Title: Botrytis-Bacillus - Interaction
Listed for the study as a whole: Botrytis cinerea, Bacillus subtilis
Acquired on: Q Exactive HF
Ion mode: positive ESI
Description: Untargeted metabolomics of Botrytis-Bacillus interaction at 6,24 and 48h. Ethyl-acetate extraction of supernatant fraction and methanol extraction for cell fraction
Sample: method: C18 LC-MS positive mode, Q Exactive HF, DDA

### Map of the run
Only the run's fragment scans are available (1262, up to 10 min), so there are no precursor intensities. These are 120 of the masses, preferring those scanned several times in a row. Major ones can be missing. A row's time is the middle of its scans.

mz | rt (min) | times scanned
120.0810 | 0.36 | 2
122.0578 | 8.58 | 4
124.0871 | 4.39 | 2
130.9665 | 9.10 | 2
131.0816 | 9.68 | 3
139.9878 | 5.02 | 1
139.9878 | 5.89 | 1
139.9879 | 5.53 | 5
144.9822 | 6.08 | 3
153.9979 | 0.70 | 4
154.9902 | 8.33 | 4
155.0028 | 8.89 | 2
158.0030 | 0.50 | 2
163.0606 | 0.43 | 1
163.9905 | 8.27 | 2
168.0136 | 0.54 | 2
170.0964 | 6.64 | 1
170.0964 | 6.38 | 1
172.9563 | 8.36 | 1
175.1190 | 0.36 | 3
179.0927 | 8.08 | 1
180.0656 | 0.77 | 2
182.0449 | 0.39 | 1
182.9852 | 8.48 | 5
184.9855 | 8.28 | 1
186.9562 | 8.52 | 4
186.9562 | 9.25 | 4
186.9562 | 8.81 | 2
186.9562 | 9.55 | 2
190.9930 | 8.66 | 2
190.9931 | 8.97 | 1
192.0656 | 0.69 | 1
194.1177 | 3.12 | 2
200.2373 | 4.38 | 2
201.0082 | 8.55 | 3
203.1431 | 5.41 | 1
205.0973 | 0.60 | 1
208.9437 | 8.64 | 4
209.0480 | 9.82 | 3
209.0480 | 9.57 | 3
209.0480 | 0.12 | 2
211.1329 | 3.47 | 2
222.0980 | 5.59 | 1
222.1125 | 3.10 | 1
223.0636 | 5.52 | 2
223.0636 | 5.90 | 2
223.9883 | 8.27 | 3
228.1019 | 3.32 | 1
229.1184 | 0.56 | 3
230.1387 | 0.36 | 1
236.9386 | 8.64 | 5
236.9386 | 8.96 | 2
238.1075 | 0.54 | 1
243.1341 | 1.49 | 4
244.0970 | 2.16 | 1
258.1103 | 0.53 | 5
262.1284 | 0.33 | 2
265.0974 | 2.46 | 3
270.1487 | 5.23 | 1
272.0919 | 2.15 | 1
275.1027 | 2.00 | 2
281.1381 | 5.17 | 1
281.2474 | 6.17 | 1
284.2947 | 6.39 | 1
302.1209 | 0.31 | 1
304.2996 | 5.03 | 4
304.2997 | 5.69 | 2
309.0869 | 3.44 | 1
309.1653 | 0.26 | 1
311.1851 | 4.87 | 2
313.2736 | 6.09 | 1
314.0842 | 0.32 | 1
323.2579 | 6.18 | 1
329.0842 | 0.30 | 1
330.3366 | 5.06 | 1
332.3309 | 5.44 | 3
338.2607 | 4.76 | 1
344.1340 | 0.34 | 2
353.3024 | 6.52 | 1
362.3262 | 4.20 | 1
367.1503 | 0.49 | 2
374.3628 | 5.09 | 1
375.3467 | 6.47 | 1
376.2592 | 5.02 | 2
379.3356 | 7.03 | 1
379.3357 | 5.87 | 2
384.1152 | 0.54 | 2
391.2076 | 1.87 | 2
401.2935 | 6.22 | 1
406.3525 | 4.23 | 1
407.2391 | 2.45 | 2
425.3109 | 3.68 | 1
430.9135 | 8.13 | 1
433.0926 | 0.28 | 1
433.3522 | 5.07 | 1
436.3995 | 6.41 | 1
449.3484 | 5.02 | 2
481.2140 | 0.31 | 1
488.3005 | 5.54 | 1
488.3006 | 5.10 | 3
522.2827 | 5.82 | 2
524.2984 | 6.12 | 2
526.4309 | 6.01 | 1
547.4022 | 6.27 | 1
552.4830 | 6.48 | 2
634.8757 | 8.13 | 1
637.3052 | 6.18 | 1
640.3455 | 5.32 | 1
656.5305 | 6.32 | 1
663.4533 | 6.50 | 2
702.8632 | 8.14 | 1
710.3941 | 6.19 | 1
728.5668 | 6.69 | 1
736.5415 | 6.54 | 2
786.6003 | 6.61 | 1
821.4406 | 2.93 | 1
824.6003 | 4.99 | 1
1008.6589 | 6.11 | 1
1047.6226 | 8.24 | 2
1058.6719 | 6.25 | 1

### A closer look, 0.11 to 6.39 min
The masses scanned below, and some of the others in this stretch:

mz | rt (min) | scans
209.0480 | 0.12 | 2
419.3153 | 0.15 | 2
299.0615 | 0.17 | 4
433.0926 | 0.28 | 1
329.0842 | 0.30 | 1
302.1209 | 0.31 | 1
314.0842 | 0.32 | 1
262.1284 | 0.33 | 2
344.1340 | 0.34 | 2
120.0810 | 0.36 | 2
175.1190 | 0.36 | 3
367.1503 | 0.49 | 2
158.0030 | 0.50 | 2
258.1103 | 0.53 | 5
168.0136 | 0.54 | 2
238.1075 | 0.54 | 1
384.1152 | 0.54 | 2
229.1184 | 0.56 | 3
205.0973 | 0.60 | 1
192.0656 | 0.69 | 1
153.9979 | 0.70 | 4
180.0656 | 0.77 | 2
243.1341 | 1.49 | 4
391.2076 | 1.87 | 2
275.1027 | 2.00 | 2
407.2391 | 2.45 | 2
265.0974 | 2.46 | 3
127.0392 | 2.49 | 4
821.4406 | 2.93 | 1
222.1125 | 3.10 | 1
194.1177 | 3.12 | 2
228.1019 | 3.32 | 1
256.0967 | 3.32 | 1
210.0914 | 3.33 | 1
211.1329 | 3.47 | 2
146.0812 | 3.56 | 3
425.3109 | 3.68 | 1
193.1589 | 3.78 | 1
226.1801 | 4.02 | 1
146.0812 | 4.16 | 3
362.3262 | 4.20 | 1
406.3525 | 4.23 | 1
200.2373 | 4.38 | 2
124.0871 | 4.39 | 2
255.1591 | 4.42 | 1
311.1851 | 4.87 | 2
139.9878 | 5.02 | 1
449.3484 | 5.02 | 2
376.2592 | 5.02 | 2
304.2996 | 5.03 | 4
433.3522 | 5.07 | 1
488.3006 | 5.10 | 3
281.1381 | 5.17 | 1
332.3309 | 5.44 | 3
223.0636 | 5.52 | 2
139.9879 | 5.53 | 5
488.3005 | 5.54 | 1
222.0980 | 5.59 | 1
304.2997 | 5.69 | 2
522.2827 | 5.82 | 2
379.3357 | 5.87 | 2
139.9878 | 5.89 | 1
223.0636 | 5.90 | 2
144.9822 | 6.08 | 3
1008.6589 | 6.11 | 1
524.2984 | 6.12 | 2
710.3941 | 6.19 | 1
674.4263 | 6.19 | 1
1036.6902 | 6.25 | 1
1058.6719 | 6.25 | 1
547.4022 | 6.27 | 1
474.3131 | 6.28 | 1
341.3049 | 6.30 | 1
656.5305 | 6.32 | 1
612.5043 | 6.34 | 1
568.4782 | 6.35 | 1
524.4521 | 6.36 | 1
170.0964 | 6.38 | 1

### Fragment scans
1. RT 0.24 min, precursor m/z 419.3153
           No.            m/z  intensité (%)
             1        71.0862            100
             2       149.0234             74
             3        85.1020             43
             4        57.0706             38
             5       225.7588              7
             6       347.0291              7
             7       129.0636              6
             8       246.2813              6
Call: Ion C26H43O4+, likely [M+H]+ of C26H42O4; structure open. Estimated probability 0.97. Class: Benzene and substituted derivatives.
Assigned peaks:
  57.0706 = C4H9+
  71.0862 = C5H11+
  85.1020 = C6H13+
  149.0234 = C8H5O3+

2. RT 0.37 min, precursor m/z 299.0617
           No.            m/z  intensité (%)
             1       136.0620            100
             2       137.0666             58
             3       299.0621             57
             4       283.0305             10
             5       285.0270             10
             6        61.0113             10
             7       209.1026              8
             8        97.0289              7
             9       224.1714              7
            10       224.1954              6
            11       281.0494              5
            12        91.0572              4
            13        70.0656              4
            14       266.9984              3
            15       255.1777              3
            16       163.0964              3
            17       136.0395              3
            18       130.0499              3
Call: By mass alone: 136.0620 C5H6N5+, 97.0289 C5H5O2+. No confident formula. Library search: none.

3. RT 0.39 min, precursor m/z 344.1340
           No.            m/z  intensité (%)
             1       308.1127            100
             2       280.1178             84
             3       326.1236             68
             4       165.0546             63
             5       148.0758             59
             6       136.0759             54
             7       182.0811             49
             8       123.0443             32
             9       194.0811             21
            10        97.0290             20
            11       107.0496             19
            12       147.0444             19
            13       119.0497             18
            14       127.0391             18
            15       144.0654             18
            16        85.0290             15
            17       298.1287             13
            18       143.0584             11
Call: Ion C15H22NO8+, likely [M+H]+ of C15H21NO8; structure open. Estimated probability 0.98. Class: Carboxylic acids and derivatives.
Assigned peaks:
  85.0290 = C4H5O2+
  97.0290 = C5H5O2+
  107.0496 = C7H7O+
  119.0497 = C8H7O+
  123.0443 = C7H7O2+
  127.0391 = C6H7O3+
  136.0759 = C8H10NO+
  144.0654 = C6H10NO3+
  147.0444 = C9H7O2+
  148.0758 = C9H10NO+
  165.0546 = C9H9O3+
  182.0811 = C9H12NO3+
  194.0811 = C10H12NO3+
  280.1178 = C14H18NO5+ (loss of CH2O2 + H2O)
  298.1287 = C14H20NO6+ (loss of CH2O2)
  308.1127 = C15H18NO6+ (loss of 2 H2O)
  326.1236 = C15H20NO7+ (loss of H2O)
Structure candidates for C15H21NO8 [M+H]+, most likely first:
  N-(1-deoxy-fructopyranos-1-yl)-tyrosine betaine, O=C(O)C(Cc1ccc(O)cc1)NCC1(O)OCC(O)C(O)C1O 18%
  N-Fructosyl tyrosine, O=C(O)C(Cc1ccc(O)cc1)NCC1(O)OC(CO)C(O)C1O 17%
  O=C(O)C(Cc1ccc(O)cc1)NCC(=O)C(O)C(O)C(O)CO 3%
  other 62%

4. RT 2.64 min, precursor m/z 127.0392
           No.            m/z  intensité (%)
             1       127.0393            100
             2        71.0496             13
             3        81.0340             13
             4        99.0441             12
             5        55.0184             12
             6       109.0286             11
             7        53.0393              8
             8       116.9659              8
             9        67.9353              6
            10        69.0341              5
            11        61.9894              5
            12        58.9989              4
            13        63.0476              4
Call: Composition C6H7O3+; not identified further. Estimated probability 1.00.
Assigned peaks:
  53.0393 = C4H5+ (loss of C2H2O3)
  55.0184 = C3H3O+ (loss of C3H4O2)
  69.0341 = C4H5O+ (loss of C2H2O2)
  71.0496 = C4H7O+ (loss of C2O2)
  81.0340 = C5H5O+ (loss of CH2O2)
  99.0441 = C5H7O2+ (loss of CO)
  109.0286 = C6H5O2+ (loss of H2O)
  127.0393 = C6H7O3+ precursor

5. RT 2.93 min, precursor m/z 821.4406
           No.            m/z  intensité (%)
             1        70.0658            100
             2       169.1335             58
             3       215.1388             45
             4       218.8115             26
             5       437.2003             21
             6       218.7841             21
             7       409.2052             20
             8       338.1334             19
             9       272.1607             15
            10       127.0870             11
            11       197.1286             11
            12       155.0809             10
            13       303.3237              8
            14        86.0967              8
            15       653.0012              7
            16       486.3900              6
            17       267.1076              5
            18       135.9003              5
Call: Ion C38H61N8O12+, likely [M+H]+ of C38H60N8O12; structure open. Estimated probability 0.94. Class: Polypeptides.
Assigned peaks:
  70.0658 = C4H8N+
  86.0967 = C5H12N+
  127.0870 = C6H11N2O+
  155.0809 = C7H11N2O2+
  169.1335 = C9H17N2O+
  197.1286 = C10H17N2O2+
  215.1388 = C10H19N2O3+
  267.1076 = C10H19O8+
  272.1607 = C12H22N3O4+
  303.3237 = C15H39N6+
  409.2052 = C14H29N6O8+
  437.2003 = C15H29N6O9+
Structure candidates for C38H60N8O12 [M+H]+, most likely first:
  CC(C)CC(NC(=O)C(NC(=O)C1CCCN1C(=O)C(CCC(=O)O)NC(=O)C1CCC(=O)N1)C(C)C)C(=O)NCC(=O)N1CCCC1C(=O)NC(C(=O)O)C(C)C (in silico) 19%
  other 81%

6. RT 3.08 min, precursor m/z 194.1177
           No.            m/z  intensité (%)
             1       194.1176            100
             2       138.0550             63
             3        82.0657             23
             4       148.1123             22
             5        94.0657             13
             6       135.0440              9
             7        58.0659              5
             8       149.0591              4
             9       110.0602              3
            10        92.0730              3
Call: Composition C11H16NO2+; not identified further. Possibly formed in the source. Estimated probability 1.00.
Assigned peaks:
  58.0659 = C3H8N+
  82.0657 = C5H8N+
  94.0657 = C6H8N+
  110.0602 = C6H8NO+ (loss of C5H8O)
  135.0440 = C8H7O2+ (loss of C3H9N)
  138.0550 = C7H8NO2+ (loss of C4H8)
  148.1123 = C10H14N+ (loss of CH2O2)
  149.0591 = C9H9O2+ (loss of C2H7N)
  194.1176 = C11H16NO2+ precursor

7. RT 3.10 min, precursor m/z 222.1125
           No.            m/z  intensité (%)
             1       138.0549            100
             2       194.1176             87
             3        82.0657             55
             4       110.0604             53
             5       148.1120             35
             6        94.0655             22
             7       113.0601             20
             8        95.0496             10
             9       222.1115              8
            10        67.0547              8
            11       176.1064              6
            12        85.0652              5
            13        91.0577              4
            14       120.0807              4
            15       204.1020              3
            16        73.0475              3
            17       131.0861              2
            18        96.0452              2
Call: Ion C12H16NO3+, likely [M+H]+ of C12H15NO3; structure open. Estimated probability 0.80.
Assigned peaks:
  67.0547 = C5H7+
  82.0657 = C5H8N+
  85.0652 = C5H9O+
  94.0655 = C6H8N+
  95.0496 = C6H7O+
  110.0604 = C6H8NO+
  113.0601 = C6H9O2+
  138.0549 = C7H8NO2+ (loss of C5H8O)
  148.1120 = C10H14N+ (loss of C2H2O3)
  194.1176 = C11H16NO2+ (loss of CO)
  222.1115 = C12H16NO3+ precursor
Structure candidates for C12H15NO3 [M+H]+, most likely first:
  CCC(C)C1C(=O)OCc2ccc(C=O)n21 31%
  Cc1ccc(C=O)n1C1C(=O)OC(C)C1C (in silico) 3%
  other 66%

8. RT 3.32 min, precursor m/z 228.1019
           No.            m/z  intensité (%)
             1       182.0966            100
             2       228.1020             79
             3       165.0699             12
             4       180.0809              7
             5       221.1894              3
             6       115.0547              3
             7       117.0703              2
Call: Composition C14H14NO2+; not identified further. Estimated probability 1.00.
Assigned peaks:
  165.0699 = C13H9+ (loss of CH5NO2)
  180.0809 = C13H10N+ (loss of CH4O2)
  182.0966 = C13H12N+ (loss of CH2O2)
  228.1020 = C14H14NO2+ precursor

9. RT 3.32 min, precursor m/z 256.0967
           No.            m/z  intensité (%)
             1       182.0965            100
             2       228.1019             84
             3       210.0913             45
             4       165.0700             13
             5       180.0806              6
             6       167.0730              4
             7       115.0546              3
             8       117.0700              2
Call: Ion C15H14NO3+, likely [M+H]+ of C15H13NO3; structure open. Estimated probability 0.80.
Assigned peaks:
  165.0700 = C13H9+ (loss of C2H5NO3)
  180.0806 = C13H10N+ (loss of C2H4O3)
  182.0965 = C13H12N+ (loss of C2H2O3)
  210.0913 = C14H12NO+ (loss of CH2O2)
  228.1019 = C14H14NO2+ (loss of CO)
Structure candidates for C15H13NO3 [M+H]+, most likely first:
  O=Cc1ccc2n1C(Cc1ccccc1)C(=O)OC2 31%
  other 69%

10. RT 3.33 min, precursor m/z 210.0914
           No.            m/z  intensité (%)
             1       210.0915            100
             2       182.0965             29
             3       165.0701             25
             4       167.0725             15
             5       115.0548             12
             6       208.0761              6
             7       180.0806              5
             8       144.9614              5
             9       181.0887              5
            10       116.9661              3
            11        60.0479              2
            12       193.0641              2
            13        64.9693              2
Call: Composition C14H12NO+; not identified further. Estimated probability 1.00.
Assigned peaks:
  115.0548 = C9H7+ (loss of C5H5NO)
  165.0701 = C13H9+ (loss of CH3NO)
  167.0725 = C12H9N+•
  180.0806 = C13H10N+ (loss of CH2O)
  181.0887 = C13H11N+•
  182.0965 = C13H12N+ (loss of CO)
  210.0915 = C14H12NO+ precursor

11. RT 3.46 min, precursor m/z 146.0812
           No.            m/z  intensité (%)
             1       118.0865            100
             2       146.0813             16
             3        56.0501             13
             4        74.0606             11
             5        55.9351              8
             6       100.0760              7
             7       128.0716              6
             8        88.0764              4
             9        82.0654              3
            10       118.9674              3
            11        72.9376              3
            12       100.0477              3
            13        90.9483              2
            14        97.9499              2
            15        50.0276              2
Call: Ion C6H12NO3+, likely [M+H]+ of C6H11NO3; structure open. Estimated probability 0.92.
Assigned peaks:
  56.0501 = C3H6N+ (loss of C3H6O3)
  74.0606 = C3H8NO+ (loss of C3H4O2)
  88.0764 = C4H10NO+ (loss of C2H2O2)
  100.0760 = C5H10NO+ (loss of CH2O2)
  118.0865 = C5H12NO2+ (loss of CO)
  128.0716 = C6H10NO2+ (loss of H2O)
  146.0813 = C6H12NO3+ precursor
Structure candidates, most likely first:
  4-(2-hydroxyethyl)morpholin-2-one, O=C1CN(CCO)CCO1 as [M+H]+ 20%
  Bicine, O=C(O)CN(CCO)CCO as [M+H-H2O]+ 19%
  3-(2-hydroxyethylamino)oxolan-2-one, O=C1OCCC1NCCO as [M+H]+ 4%
  other 57%

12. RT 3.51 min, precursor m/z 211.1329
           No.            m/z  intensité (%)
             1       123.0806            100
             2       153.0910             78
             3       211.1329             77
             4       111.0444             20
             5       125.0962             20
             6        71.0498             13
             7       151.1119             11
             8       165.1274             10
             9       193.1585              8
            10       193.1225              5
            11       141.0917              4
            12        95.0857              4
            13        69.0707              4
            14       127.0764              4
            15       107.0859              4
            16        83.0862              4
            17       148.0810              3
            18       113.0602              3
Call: Composition C12H19O3+; not identified further. Estimated probability 1.00.
Assigned peaks:
  69.0707 = C5H9+
  71.0498 = C4H7O+
  95.0857 = C7H11+
  111.0444 = C6H7O2+
  123.0806 = C8H11O+ (loss of C4H8O2)
  125.0962 = C8H13O+ (loss of C4H6O2)
  141.0917 = C8H13O2+ (loss of C4H6O)
  151.1119 = C10H15O+ (loss of C2H4O2)
  153.0910 = C9H13O2+ (loss of C3H6O)
  165.1274 = C11H17O+ (loss of CH2O2)
  193.1225 = C12H17O2+ (loss of H2O)
  211.1329 = C12H19O3+ precursor

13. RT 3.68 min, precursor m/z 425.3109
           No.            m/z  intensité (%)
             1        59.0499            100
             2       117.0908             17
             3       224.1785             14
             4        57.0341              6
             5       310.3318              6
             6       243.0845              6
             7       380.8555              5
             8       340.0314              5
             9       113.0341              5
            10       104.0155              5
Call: [M+H]+ of C21H44O8: PPG (7), CC(O)COC(C)COC(C)COC(C)COC(C)COC(C)COC(C)CO. Estimated probability 0.94. Class: Organooxygen compounds.
Assigned peaks:
  57.0341 = C3H5O+
  59.0499 = C3H7O+
  117.0908 = C6H13O2+
Structure candidates for C21H44O8 [M+H]+, most likely first:
  PPG (7), CC(O)COC(C)COC(C)COC(C)COC(C)COC(C)COC(C)CO 94%
  other 6%

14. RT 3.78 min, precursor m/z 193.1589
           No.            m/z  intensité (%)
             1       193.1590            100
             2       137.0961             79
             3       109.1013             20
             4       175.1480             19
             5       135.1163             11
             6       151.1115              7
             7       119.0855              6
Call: Composition C13H21O+; not identified further. Estimated probability 1.00.
Assigned peaks:
  109.1013 = C8H13+ (loss of C5H8O)
  119.0855 = C9H11+ (loss of C4H10O)
  135.1163 = C10H15+ (loss of C3H6O)
  137.0961 = C9H13O+ (loss of C4H8)
  151.1115 = C10H15O+ (loss of C3H6)
  175.1480 = C13H19+ (loss of H2O)
  193.1590 = C13H21O+ precursor

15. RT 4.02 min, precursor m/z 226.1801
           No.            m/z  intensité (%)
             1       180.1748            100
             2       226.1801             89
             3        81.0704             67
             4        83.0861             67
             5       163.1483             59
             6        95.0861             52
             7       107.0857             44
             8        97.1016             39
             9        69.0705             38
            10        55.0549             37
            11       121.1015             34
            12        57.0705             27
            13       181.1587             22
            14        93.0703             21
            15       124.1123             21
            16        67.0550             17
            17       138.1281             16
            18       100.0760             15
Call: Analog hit: FA 13:1;O2 | [M+H-H2O]+ | delta -0.9840 | +HN -O. That gives C13H24NO2+. Suggests O replaced by NH (such as acid to amide). Treat the relationship as a lead only.
Assigned peaks:
  55.0549 = C4H7+
  57.0705 = C4H9+
  67.0550 = C5H7+
  69.0705 = C5H9+
  81.0704 = C6H9+
  83.0861 = C6H11+
  93.0703 = C7H9+
  95.0861 = C7H11+
  97.1016 = C7H13+
  100.0760 = C5H10NO+
  107.0857 = C8H11+
  121.1015 = C9H13+
  124.1123 = C8H14N+
  138.1281 = C9H16N+ (loss of C4H8O2)
  163.1483 = C12H19+ (loss of CH5NO2)
  180.1748 = C12H22N+ (loss of CH2O2)
  181.1587 = C12H21O+ (loss of CH3NO)
  226.1801 = C13H24NO2+ precursor

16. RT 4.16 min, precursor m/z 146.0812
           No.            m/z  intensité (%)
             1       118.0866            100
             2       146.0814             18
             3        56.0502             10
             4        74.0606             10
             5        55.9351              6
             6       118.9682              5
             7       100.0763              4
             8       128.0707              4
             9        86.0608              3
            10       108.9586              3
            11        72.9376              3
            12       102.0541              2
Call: Ion C6H12NO3+, likely [M+H]+ of C6H11NO3; structure open. Estimated probability 0.92.
Assigned peaks:
  56.0502 = C3H6N+ (loss of C3H6O3)
  74.0606 = C3H8NO+ (loss of C3H4O2)
  100.0763 = C5H10NO+ (loss of CH2O2)
  118.0866 = C5H12NO2+ (loss of CO)
  146.0814 = C6H12NO3+ precursor
Structure candidates, most likely first:
  4-(2-hydroxyethyl)morpholin-2-one, O=C1CN(CCO)CCO1 as [M+H]+ 20%
  Bicine, O=C(O)CN(CCO)CCO as [M+H-H2O]+ 19%
  3-(2-hydroxyethylamino)oxolan-2-one, O=C1OCCC1NCCO as [M+H]+ 4%
  other 57%

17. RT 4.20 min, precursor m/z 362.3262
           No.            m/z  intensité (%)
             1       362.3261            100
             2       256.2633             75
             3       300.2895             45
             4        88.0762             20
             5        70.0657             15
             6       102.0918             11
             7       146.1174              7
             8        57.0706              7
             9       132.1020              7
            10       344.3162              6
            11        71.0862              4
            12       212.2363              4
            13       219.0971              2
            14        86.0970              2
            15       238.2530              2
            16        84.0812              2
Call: Composition C20H44NO4+; not identified further. Estimated probability 1.00. Class: Organonitrogen compounds.
Assigned peaks:
  57.0706 = C4H9+
  70.0657 = C4H8N+
  71.0862 = C5H11+
  88.0762 = C4H10NO+
  102.0918 = C5H12NO+
  132.1020 = C6H14NO2+
  146.1174 = C7H16NO2+
  256.2633 = C16H34NO+
  300.2895 = C18H38NO2+ (loss of C2H6O2)
  344.3162 = C20H42NO3+ (loss of H2O)
  362.3261 = C20H44NO4+ precursor

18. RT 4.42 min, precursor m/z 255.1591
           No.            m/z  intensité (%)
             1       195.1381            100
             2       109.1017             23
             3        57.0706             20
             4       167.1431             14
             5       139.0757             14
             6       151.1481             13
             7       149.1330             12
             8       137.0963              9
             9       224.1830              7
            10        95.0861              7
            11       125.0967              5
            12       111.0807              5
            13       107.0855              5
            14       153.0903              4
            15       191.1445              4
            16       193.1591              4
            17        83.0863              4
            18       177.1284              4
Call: Ion C14H23O4+, likely [M+H]+ of C14H22O4; structure open. Estimated probability 0.90.
Assigned peaks:
  57.0706 = C4H9+
  95.0861 = C7H11+
  107.0855 = C8H11+
  109.1017 = C8H13+
  111.0807 = C7H11O+
  125.0967 = C8H13O+
  137.0963 = C9H13O+
  139.0757 = C8H11O2+
  149.1330 = C11H17+
  151.1481 = C11H19+
  167.1431 = C11H19O+ (loss of C3H4O3)
  193.1591 = C13H21O+ (loss of CH2O3)
  195.1381 = C12H19O2+ (loss of C2H4O2)

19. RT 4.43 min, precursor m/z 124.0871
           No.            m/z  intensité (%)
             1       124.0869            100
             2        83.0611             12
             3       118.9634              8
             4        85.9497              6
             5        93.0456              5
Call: Composition C6H10N3+; not identified further. Estimated probability 0.92.
Assigned peaks:
  83.0611 = C4H7N2+ (loss of C2H3N)
  93.0456 = C5H5N2+ (loss of CH5N)
  124.0869 = C6H10N3+ precursor

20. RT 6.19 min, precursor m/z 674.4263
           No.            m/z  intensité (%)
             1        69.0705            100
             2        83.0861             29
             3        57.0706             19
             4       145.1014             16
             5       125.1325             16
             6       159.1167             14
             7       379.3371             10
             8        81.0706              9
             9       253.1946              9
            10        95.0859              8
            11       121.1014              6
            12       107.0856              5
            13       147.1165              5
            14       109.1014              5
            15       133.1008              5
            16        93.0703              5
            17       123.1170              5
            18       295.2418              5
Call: Candidate ion formulas, none certain: C38H60NO9+ 0.64. If right, neutral C38H59NO9, [M+H]+. Assuming C38H60NO9+: assigned product ions: 379.3371 C28H43+, 295.2418 C22H31+, 159.1167 C12H15+, 147.1165 C11H15+, 145.1014 C11H13+, 133.1008 C10H13+, 125.1325 C9H17+, 123.1170 C9H15+, 121.1014 C9H13+, 109.1014 C8H13+, 107.0856 C8H11+, 95.0859 C7H11+, 93.0703 C7H9+, 83.0861 C6H11+, 81.0706 C6H9+, 69.0705 C5H9+, 57.0706 C4H9+. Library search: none.

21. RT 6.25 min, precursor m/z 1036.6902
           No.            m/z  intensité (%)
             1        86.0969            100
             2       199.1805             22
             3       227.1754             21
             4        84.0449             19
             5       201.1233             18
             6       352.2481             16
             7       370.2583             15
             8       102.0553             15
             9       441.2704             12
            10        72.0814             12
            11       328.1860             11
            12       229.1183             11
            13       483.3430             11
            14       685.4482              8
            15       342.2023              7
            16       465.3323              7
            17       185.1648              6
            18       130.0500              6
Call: Ion C53H94N7O13+, likely [M+H]+ of C53H93N7O13; structure open. Estimated probability 1.00.
Assigned peaks:
  72.0814 = C4H10N+
  84.0449 = C4H6NO+
  86.0969 = C5H12N+
  102.0553 = C4H8NO2+
  130.0500 = C5H8NO3+
  185.1648 = C10H21N2O+
  199.1805 = C11H23N2O+
  201.1233 = C9H17N2O3+
  227.1754 = C12H23N2O2+
  229.1183 = C10H17N2O4+
  328.1860 = C13H24N6O4+•
  342.2023 = C16H28N3O5+
  352.2481 = C20H34NO4+
  370.2583 = C18H34N4O4+•
  465.3323 = C26H45N2O5+
  483.3430 = C26H47N2O6+

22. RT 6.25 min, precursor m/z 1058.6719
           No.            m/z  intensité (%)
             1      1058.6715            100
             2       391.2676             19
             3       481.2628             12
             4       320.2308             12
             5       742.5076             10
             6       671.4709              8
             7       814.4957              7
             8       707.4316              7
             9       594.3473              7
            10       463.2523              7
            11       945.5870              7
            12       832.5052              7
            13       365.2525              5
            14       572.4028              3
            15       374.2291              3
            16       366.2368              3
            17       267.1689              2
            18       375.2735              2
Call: Appears at about the same time as scan 21, and together they fit one molecule, C53H93N7O13, as [M+H]+ there and [M+Na]+ here. So this ion is probably C53H93N7NaO13+.
Assigned peaks:
  267.1689 = C12H24N2NaO3+
  1058.6715 = C53H93N7NaO13+ precursor

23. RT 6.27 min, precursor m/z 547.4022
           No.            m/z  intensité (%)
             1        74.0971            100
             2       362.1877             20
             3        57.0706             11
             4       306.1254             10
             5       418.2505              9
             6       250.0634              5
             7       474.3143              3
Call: By mass alone: 74.0971 C4H12N+. Candidate ion formulas, none certain: C32H56N2O3P+ 0.11. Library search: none.

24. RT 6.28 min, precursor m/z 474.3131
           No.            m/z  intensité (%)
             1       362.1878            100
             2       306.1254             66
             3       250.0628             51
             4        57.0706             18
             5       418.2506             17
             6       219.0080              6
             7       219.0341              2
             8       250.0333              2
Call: Best ion formula, uncertain: C28H45NO3P+. Estimated probability 0.72. Class: Benzene and substituted derivatives.
Assigned peaks:
  57.0706 = C4H9+
  250.0628 = C12H13NO3P+
  306.1254 = C16H21NO3P+
  362.1878 = C20H29NO3P+
  418.2506 = C24H37NO3P+ (loss of C4H8)
Structure candidates for C28H44NO3P [M+H]+, most likely first:
  CC(C)(C)c1ccc(OP(N)(=O)Oc2ccc(C(C)(C)C)cc2C(C)(C)C)c(C(C)(C)C)c1 (in silico) 18%
  other 82%

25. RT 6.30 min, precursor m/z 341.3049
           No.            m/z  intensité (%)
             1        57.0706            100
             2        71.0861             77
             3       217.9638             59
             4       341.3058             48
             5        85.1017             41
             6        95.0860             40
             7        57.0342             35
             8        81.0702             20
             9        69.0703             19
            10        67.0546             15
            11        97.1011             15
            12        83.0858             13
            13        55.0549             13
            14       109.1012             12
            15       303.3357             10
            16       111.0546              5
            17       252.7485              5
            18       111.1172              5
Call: Likely the lipid MG 18:0 (C21H42O4, [M+H-H2O]+). Estimated probability 0.80.
Assigned peaks:
  55.0549 = C4H7+
  57.0342 = C3H5O+
  57.0706 = C4H9+
  67.0546 = C5H7+
  69.0703 = C5H9+
  71.0861 = C5H11+
  81.0702 = C6H9+
  83.0858 = C6H11+
  85.1017 = C6H13+
  95.0860 = C7H11+
  97.1011 = C7H13+
  109.1012 = C8H13+
  111.1172 = C8H15+
  341.3058 = C21H41O3+ precursor

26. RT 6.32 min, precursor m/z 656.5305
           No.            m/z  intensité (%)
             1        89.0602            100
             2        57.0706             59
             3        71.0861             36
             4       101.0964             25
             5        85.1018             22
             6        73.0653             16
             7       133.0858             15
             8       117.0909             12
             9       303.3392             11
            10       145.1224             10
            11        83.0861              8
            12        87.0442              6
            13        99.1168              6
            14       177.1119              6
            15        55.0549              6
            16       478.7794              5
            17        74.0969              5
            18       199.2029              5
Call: Tentatively CCCCCCCCCCCCCCCCOCCOCCOCCOCCOCCOCCOCCOCCOCCO or a related isomer (C34H70O10, [M+NH4]+). Estimated probability 0.70. Class: Organooxygen compounds.
Assigned peaks:
  55.0549 = C4H7+
  57.0706 = C4H9+
  71.0861 = C5H11+
  73.0653 = C4H9O+
  83.0861 = C6H11+
  85.1018 = C6H13+
  87.0442 = C4H7O2+
  99.1168 = C7H15+
  101.0964 = C6H13O+
  117.0909 = C6H13O2+
  145.1224 = C8H17O2+

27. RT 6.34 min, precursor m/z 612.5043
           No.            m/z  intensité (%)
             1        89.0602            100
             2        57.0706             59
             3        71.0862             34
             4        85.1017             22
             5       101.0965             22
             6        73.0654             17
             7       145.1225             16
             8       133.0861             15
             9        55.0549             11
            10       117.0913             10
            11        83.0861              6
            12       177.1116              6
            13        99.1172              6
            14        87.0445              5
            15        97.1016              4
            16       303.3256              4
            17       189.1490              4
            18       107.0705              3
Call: Tentatively CCCCCCCCCCCCOCCOCCOCCOCCOCCOCCOCCOCCOCCCC or a related isomer (C32H66O9, [M+NH4]+). Estimated probability 0.66. Class: Organooxygen compounds.
Assigned peaks:
  55.0549 = C4H7+
  57.0706 = C4H9+
  71.0862 = C5H11+
  73.0654 = C4H9O+
  83.0861 = C6H11+
  85.1017 = C6H13+
  87.0445 = C4H7O2+
  97.1016 = C7H13+
  99.1172 = C7H15+
  101.0965 = C6H13O+
  117.0913 = C6H13O2+
  145.1225 = C8H17O2+

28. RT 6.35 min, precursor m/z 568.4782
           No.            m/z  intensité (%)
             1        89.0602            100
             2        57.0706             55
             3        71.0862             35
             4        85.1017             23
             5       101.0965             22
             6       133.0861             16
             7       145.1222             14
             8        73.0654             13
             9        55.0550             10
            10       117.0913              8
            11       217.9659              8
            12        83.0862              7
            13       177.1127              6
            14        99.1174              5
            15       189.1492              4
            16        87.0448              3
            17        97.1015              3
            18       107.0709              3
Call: Tentatively CCCCCCCCCCCCOCCOCCOCCOCCOCCOCCOCCOCCCC or a related isomer (C30H62O8, [M+NH4]+). Estimated probability 0.61. Class: Organooxygen compounds.
Assigned peaks:
  55.0550 = C4H7+
  57.0706 = C4H9+
  71.0862 = C5H11+
  73.0654 = C4H9O+
  83.0862 = C6H11+
  85.1017 = C6H13+
  99.1174 = C7H15+
  101.0965 = C6H13O+
  117.0913 = C6H13O2+
  145.1222 = C8H17O2+
  189.1492 = C10H21O3+

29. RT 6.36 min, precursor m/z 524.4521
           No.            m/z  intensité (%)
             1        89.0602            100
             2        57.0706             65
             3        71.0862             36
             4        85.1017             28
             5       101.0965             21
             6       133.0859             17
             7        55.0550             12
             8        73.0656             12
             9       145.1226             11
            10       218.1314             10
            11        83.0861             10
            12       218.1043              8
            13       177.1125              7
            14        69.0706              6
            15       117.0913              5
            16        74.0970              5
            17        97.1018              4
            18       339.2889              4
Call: Tentatively CCCCCCCCCCCCCCCCOCCOCCOCCOCCOCCOCCO or a related isomer (C28H58O7, [M+NH4]+). Estimated probability 0.64. Class: Organooxygen compounds.
Assigned peaks:
  55.0550 = C4H7+
  57.0706 = C4H9+
  69.0706 = C5H9+
  71.0862 = C5H11+
  73.0656 = C4H9O+
  83.0861 = C6H11+
  85.1017 = C6H13+
  97.1018 = C7H13+
  101.0965 = C6H13O+
  117.0913 = C6H13O2+
  145.1226 = C8H17O2+

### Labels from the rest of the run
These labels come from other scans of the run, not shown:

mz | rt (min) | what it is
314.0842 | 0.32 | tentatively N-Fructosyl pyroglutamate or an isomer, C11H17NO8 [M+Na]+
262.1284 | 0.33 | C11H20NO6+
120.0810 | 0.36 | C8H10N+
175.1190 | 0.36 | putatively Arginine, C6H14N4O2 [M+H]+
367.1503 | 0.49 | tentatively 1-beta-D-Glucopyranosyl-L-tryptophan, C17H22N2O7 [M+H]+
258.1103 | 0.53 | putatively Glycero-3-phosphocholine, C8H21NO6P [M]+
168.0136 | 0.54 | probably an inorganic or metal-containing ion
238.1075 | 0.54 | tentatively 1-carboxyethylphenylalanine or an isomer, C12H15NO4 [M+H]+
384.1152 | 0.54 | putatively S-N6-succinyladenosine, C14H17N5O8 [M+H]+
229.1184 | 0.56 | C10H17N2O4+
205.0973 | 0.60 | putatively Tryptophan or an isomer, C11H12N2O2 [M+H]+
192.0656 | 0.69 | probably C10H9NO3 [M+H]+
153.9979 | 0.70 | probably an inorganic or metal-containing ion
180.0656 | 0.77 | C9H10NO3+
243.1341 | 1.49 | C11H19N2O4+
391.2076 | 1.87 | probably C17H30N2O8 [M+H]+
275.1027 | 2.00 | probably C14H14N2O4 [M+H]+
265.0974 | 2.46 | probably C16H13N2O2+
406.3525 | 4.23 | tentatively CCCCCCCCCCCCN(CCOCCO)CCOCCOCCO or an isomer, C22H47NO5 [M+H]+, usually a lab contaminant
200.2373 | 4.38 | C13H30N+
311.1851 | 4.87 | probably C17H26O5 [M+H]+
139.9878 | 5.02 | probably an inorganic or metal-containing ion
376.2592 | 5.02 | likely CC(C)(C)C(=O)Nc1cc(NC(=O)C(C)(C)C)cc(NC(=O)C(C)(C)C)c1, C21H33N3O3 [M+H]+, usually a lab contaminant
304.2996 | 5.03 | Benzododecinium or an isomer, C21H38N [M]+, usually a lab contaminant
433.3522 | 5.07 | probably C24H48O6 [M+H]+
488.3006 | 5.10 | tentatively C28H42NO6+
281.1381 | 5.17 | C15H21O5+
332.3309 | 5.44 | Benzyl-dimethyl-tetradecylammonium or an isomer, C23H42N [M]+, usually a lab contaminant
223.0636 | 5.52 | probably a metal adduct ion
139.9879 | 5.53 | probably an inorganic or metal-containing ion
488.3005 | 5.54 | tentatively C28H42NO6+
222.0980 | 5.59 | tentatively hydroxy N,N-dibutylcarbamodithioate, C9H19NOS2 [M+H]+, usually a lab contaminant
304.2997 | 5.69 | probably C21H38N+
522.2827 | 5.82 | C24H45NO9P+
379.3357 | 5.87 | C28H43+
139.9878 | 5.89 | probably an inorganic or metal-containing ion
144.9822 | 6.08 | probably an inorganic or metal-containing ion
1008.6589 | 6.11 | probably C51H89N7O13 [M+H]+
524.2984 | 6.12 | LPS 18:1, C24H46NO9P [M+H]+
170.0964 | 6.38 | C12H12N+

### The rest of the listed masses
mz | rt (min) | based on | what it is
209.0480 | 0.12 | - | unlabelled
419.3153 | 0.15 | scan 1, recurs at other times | probably C26H42O4 [M+H]+ (perhaps background, or a peak's tail)
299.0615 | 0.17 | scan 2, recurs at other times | unlabelled (perhaps background, or a peak's tail)
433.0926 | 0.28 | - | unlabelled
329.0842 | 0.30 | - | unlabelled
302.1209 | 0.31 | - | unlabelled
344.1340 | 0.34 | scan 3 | probably C15H21NO8 [M+H]+
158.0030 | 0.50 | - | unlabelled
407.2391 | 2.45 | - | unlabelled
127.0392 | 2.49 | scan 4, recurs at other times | C6H7O3+ (perhaps background, or a peak's tail)
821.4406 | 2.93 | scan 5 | probably C38H60N8O12 [M+H]+
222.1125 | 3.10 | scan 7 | probably C12H15NO3 [M+H]+
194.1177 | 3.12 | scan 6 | C11H16NO2+
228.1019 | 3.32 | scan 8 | C14H14NO2+
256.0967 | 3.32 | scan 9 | probably C15H13NO3 [M+H]+
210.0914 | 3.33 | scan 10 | C14H12NO+
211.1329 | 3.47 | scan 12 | C12H19O3+
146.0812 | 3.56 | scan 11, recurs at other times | probably C6H11NO3 [M+H]+ (perhaps background, or a peak's tail)
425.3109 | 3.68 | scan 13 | PPG (7), C21H44O8 [M+H]+, usually a lab contaminant
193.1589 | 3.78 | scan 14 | C13H21O+
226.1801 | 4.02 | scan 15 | C13H24NO2+
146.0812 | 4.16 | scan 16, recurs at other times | probably C6H11NO3 [M+H]+ (perhaps background, or a peak's tail)
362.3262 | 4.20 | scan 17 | C20H44NO4+
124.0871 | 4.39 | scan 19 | C6H10N3+
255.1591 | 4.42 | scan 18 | probably C14H22O4 [M+H]+
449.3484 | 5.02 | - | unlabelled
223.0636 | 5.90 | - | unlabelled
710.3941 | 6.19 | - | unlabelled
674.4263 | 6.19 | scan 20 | unlabelled
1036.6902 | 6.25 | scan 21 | probably C53H93N7O13 [M+H]+
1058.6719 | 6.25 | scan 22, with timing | probably [M+Na]+ of the molecule that gives 1036.6902 (C53H93N7O13)
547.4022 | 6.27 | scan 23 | unlabelled
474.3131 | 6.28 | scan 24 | tentatively C28H45NO3P+
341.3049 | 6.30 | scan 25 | likely MG 18:0, C21H42O4 [M+H-H2O]+
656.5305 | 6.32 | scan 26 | tentatively CCCCCCCCCCCCCCCCOCCOCCOCCOCCOCCOCCOCCOCCOCCO or an isomer, C34H70O10 [M+NH4]+, usually a lab contaminant
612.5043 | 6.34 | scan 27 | tentatively CCCCCCCCCCCCOCCOCCOCCOCCOCCOCCOCCOCCOCCCC or an isomer, C32H66O9 [M+NH4]+, usually a lab contaminant
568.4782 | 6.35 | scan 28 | tentatively CCCCCCCCCCCCOCCOCCOCCOCCOCCOCCOCCOCCCC or an isomer, C30H62O8 [M+NH4]+, usually a lab contaminant
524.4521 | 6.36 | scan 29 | tentatively CCCCCCCCCCCCCCCCOCCOCCOCCOCCOCCOCCO or an isomer, C28H58O7 [M+NH4]+, usually a lab contaminant

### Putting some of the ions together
- At 6.25 min, 2 masses probably come from one molecule, C53H93N7O13: 1036.6902 [M+H]+ and 1058.6719 [M+Na]+.